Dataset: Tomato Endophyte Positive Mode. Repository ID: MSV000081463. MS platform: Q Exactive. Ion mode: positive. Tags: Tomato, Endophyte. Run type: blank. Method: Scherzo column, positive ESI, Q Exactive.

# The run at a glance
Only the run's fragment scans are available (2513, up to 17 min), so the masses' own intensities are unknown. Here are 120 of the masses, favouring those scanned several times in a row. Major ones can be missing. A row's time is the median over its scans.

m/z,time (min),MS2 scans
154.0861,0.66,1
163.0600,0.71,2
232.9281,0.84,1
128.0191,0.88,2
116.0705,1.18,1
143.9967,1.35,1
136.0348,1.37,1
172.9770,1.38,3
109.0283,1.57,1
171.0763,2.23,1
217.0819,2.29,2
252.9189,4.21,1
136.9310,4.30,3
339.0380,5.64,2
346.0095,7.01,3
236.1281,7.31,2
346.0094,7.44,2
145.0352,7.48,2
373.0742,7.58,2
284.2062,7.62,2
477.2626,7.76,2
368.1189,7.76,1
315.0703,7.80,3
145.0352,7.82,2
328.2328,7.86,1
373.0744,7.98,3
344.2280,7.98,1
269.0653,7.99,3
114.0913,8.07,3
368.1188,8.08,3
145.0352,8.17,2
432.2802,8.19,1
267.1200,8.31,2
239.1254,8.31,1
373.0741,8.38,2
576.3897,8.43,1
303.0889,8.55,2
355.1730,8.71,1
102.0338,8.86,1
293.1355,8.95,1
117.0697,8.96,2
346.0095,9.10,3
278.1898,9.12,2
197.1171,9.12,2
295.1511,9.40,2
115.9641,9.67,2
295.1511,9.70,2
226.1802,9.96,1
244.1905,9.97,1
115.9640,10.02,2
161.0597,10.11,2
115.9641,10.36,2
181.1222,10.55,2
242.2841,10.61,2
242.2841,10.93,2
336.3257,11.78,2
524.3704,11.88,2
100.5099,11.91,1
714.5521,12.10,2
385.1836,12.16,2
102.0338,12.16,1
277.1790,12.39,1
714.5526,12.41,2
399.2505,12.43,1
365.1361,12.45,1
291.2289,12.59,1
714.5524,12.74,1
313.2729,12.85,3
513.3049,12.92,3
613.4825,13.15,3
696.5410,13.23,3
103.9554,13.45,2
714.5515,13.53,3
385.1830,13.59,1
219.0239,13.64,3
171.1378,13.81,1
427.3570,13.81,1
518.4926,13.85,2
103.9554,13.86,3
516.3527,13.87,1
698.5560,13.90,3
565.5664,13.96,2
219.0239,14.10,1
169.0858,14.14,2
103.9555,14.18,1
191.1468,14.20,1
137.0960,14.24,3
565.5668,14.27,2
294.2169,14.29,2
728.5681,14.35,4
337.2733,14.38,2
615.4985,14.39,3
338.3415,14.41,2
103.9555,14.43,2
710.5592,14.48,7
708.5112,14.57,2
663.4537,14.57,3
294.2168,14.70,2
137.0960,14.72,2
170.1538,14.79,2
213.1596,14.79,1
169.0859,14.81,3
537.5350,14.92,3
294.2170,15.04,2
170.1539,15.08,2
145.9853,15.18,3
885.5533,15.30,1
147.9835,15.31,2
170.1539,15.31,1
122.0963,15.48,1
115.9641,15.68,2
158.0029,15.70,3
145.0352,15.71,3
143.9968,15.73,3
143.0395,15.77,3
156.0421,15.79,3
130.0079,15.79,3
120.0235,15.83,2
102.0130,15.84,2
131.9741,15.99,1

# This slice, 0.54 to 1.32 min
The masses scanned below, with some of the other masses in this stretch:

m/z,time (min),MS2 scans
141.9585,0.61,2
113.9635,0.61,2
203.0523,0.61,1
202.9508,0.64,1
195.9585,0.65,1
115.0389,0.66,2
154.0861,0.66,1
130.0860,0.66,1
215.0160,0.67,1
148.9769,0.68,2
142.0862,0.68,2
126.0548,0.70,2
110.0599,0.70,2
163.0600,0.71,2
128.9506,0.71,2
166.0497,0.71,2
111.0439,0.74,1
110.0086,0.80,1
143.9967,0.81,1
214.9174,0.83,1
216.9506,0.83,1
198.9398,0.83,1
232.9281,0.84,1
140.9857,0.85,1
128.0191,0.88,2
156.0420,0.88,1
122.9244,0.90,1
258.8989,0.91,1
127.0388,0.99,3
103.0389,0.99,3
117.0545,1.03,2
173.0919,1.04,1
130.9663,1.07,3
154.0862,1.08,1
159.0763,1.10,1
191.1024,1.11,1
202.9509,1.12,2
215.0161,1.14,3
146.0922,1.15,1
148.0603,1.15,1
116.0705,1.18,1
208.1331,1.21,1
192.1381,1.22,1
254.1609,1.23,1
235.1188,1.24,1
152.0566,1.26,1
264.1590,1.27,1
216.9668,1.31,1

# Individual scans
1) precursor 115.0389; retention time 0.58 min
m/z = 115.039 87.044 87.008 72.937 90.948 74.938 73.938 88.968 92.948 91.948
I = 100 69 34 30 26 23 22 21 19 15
Mass differences fit CO to 87.044, C2H4 to 87.008. C5H7O3+; most likely C5H6O3 as [M+H]+. No structure assigned.

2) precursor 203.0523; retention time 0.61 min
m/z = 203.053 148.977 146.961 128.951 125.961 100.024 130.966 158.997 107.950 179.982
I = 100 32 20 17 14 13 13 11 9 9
Ion formula probably C6H12NaO6+. Another ion of the same compound would help confirm this. Much of the strong signal is not assigned to this ion.

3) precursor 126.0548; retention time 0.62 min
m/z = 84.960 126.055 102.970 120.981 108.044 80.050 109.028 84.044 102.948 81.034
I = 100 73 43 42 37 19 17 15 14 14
Mass differences fit NH3 to 109.028, H2O to 108.044, C2H2O to 84.044, CH2O2 to 80.050. C6H8NO2+; most likely C6H7NO2 as [M+H]+. No structure assigned.

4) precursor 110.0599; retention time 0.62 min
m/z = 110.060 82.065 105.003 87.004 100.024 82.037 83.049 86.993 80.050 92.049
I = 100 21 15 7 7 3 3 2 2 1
Mass differences fit HCN to 83.049, CO to 82.065, CH2O to 80.050. Composition C6H8NO+; not identified further.

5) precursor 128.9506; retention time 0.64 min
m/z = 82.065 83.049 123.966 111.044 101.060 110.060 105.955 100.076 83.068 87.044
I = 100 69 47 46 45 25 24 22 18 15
Formula: undetermined. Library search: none.

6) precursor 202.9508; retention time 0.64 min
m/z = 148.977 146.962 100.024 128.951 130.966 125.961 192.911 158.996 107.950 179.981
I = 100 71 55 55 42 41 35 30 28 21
Reads as inorganic or metal-containing ion.

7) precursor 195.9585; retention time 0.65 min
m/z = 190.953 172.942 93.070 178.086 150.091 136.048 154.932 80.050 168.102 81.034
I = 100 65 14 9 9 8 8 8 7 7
Formula: undetermined. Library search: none.

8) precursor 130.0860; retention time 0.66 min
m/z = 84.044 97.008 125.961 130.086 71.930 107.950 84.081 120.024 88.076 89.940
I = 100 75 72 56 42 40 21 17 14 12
Mass differences fit C2H2O to 88.076, CH2O2 to 84.081, C2H6O to 84.044. C6H12NO2+; most likely C6H11NO2 as [M+H]+. No structure assigned. Much of the strong signal is not assigned to this ion.

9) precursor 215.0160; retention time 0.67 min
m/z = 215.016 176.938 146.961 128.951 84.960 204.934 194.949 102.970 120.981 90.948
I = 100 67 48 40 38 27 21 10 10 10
Reads as inorganic or metal-containing ion.

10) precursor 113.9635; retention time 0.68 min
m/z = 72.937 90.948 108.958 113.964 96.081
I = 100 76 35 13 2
Reads as iron adduct ion (FeC2H4NO+).

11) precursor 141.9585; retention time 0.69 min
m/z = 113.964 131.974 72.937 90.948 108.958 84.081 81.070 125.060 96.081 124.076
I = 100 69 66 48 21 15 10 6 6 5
Reads as inorganic or metal-containing ion.

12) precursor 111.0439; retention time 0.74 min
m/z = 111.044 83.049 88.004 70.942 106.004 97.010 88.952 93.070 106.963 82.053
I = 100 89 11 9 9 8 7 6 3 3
Mass differences fit CO to 83.049. C6H7O2+; most likely C6H6O2 as [M+H]+. No structure assigned.
Possible structures for C6H6O2 [M+H]+ (probability):
- 9% Hydroquinone, Oc1ccc(O)cc1
- 6% Resorcinol, Oc1cccc(O)c1
- 6% Catechol, Oc1ccccc1O
- 4% 5-Methylfurfural, Cc1ccc(C=O)o1
- 75% something else

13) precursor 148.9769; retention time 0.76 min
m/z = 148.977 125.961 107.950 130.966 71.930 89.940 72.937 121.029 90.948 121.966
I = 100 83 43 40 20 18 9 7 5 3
Reads as iron adduct ion (FeC2H7NO3+).

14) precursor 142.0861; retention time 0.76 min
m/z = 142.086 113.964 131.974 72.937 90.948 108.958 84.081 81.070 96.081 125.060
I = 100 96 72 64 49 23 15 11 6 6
Ion formula probably C7H12NO2+. Much of the strong signal is not assigned to this ion.

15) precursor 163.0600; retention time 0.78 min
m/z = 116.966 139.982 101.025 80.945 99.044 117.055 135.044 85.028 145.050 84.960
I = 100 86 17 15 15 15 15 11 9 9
Mass differences fit CH2O2 to 117.055, CH2O2 + H2O to 99.044. Ion formula probably C6H11O5+. Much of the strong signal is not assigned to this ion.

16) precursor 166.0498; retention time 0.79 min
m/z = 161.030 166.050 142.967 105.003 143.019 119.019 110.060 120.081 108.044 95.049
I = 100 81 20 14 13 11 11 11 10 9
C8H8NO3+; most likely C8H7NO3 as [M+H]+. No structure assigned. Much of the strong signal is not assigned to this ion.

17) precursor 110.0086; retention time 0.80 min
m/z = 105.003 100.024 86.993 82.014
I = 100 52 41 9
Reads as magnesium adduct ion (MgC3H4NO2+).

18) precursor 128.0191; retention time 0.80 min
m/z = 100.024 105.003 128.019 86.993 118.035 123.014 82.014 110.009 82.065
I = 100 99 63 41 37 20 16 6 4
Reads as magnesium adduct ion (MgC3H6NO3+).

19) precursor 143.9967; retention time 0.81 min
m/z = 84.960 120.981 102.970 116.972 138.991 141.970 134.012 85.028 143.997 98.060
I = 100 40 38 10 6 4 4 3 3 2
Reads as inorganic or metal-containing ion.

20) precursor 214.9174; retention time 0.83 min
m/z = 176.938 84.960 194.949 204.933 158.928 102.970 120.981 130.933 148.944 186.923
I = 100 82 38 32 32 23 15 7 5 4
Reads as inorganic or metal-containing ion.

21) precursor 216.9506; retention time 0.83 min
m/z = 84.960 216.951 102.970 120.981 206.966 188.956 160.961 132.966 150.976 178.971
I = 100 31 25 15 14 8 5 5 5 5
Reads as inorganic or metal-containing ion.

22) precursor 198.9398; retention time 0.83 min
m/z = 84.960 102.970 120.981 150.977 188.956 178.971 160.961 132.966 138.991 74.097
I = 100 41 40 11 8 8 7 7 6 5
Reads as inorganic or metal-containing ion.

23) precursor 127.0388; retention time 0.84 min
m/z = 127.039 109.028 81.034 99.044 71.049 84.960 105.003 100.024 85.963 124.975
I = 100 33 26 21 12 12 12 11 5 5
Mass differences fit H2O to 109.028, CO to 99.044, CH2O2 to 81.034. Composition C6H7O3+; not identified further. A better scan would help confirm this.

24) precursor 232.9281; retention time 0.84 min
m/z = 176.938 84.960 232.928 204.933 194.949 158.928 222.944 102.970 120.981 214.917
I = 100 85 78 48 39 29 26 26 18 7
Reads as inorganic or metal-containing ion.

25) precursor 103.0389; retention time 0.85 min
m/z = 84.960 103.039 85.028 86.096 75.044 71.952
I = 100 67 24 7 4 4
Mass differences fit H2O to 85.028. C4H7O3+; most likely C4H6O3 as [M+H]+. No structure assigned.

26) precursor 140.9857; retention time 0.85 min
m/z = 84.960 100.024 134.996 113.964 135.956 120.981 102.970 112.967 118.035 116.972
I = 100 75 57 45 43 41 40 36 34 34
Reads as inorganic or metal-containing ion.

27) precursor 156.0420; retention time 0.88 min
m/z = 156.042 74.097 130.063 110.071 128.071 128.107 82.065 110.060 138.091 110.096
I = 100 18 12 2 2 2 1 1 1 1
Ion formula probably C5H11KNO2+. Another ion of the same compound would help confirm this.

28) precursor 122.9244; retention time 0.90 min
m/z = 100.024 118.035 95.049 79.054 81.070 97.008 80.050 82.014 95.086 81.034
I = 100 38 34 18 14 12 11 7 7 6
Formula: undetermined. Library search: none.

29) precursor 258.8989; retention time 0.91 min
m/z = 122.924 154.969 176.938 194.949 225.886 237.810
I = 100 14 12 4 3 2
Reads as inorganic or metal-containing ion.

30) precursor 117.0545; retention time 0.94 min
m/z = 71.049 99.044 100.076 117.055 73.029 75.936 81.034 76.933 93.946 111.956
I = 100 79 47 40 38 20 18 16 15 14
Mass differences fit H2O to 99.044, 2 H2O to 81.034, CH2O2 to 71.049. C5H9O3+; most likely C5H8O3 as [M+H]+. No structure assigned.

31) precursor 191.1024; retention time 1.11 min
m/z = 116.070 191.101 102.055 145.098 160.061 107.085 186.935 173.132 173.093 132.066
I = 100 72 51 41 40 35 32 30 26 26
Mass differences fit H2O to 173.093, CH5N to 160.061, CH2O2 to 145.098, C2H5NO2 to 116.070. C7H15N2O4+; most likely C7H14N2O4 as [M+H]+. No structure assigned.

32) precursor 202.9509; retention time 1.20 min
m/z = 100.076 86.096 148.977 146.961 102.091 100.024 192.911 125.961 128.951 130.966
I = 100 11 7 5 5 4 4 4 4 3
Reads as inorganic or metal-containing ion. A better scan would help confirm this.

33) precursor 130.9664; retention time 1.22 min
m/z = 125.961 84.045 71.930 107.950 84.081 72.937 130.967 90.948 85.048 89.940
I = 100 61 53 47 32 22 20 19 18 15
Reads as iron adduct ion (FeC2H5NO2+).

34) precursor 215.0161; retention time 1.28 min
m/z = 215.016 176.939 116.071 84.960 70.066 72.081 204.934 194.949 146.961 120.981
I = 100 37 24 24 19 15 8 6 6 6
Reads as inorganic or metal-containing ion. A better scan would help confirm this.

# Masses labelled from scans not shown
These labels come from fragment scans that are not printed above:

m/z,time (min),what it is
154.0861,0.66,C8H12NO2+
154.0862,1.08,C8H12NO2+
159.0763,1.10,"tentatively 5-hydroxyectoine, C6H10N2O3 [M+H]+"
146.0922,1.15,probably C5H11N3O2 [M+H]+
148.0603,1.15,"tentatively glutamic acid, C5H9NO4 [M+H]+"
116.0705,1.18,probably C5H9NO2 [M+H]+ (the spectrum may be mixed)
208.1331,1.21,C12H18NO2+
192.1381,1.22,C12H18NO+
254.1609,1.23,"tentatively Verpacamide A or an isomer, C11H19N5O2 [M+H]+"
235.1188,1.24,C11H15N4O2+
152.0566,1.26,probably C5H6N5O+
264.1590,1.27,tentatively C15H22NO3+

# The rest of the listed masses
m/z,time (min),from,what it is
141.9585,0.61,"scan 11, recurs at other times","probably an inorganic or metal-containing ion (perhaps background, or a peak's tail)"
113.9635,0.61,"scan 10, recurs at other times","probably an iron adduct ion (perhaps background, or a peak's tail)"
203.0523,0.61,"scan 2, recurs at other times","tentatively C6H12NaO6+ (the spectrum may be mixed) (perhaps background, or a peak's tail)"
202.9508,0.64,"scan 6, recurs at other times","probably an inorganic or metal-containing ion (perhaps background, or a peak's tail)"
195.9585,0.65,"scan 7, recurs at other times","unknown (perhaps background, or a peak's tail)"
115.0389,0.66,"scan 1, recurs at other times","probably C5H6O3 [M+H]+ (perhaps background, or a peak's tail)"
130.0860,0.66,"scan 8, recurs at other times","probably C6H11NO2 [M+H]+ (the spectrum may be mixed) (perhaps background, or a peak's tail)"
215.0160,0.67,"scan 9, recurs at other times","probably an inorganic or metal-containing ion (perhaps background, or a peak's tail)"
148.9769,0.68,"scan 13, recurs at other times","probably an iron adduct ion (perhaps background, or a peak's tail)"
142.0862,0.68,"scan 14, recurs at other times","tentatively C7H12NO2+ (the spectrum may be mixed) (perhaps background, or a peak's tail)"
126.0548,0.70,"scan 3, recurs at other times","probably C6H7NO2 [M+H]+ (perhaps background, or a peak's tail)"
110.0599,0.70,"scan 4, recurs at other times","probably C6H8NO+ (perhaps background, or a peak's tail)"
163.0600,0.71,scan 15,tentatively C6H11O5+ (the spectrum may be mixed)
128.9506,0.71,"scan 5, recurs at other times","unknown (perhaps background, or a peak's tail)"
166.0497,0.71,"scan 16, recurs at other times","probably C8H7NO3 [M+H]+ (the spectrum may be mixed) (perhaps background, or a peak's tail)"
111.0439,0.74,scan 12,probably C6H6O2 [M+H]+
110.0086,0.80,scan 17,probably a magnesium adduct ion
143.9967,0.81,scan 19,probably an inorganic or metal-containing ion
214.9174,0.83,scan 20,probably an inorganic or metal-containing ion
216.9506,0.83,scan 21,probably an inorganic or metal-containing ion
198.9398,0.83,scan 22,probably an inorganic or metal-containing ion
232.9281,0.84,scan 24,probably an inorganic or metal-containing ion
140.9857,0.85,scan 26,probably an inorganic or metal-containing ion
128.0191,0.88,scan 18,probably a magnesium adduct ion
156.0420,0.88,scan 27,tentatively C5H11KNO2+
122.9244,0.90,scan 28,unknown
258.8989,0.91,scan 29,probably an inorganic or metal-containing ion
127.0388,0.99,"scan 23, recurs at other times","probably C6H7O3+ (perhaps background, or a peak's tail)"
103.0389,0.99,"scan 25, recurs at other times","probably C4H6O3 [M+H]+ (perhaps background, or a peak's tail)"
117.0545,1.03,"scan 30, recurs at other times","probably C5H8O3 [M+H]+ (perhaps background, or a peak's tail)"
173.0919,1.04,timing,probably [M+H-H2O]+ of the molecule that gives 191.1024 (C7H14N2O4)
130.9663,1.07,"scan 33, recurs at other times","probably an iron adduct ion (perhaps background, or a peak's tail)"
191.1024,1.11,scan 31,probably C7H14N2O4 [M+H]+
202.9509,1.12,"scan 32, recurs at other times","probably an inorganic or metal-containing ion (perhaps background, or a peak's tail)"
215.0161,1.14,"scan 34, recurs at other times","probably an inorganic or metal-containing ion (perhaps background, or a peak's tail)"
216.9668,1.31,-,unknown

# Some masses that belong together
- At 1.11 min, 2 masses probably come from one molecule, C7H14N2O4: 191.1024 [M+H]+ and 173.0919 [M+H-H2O]+.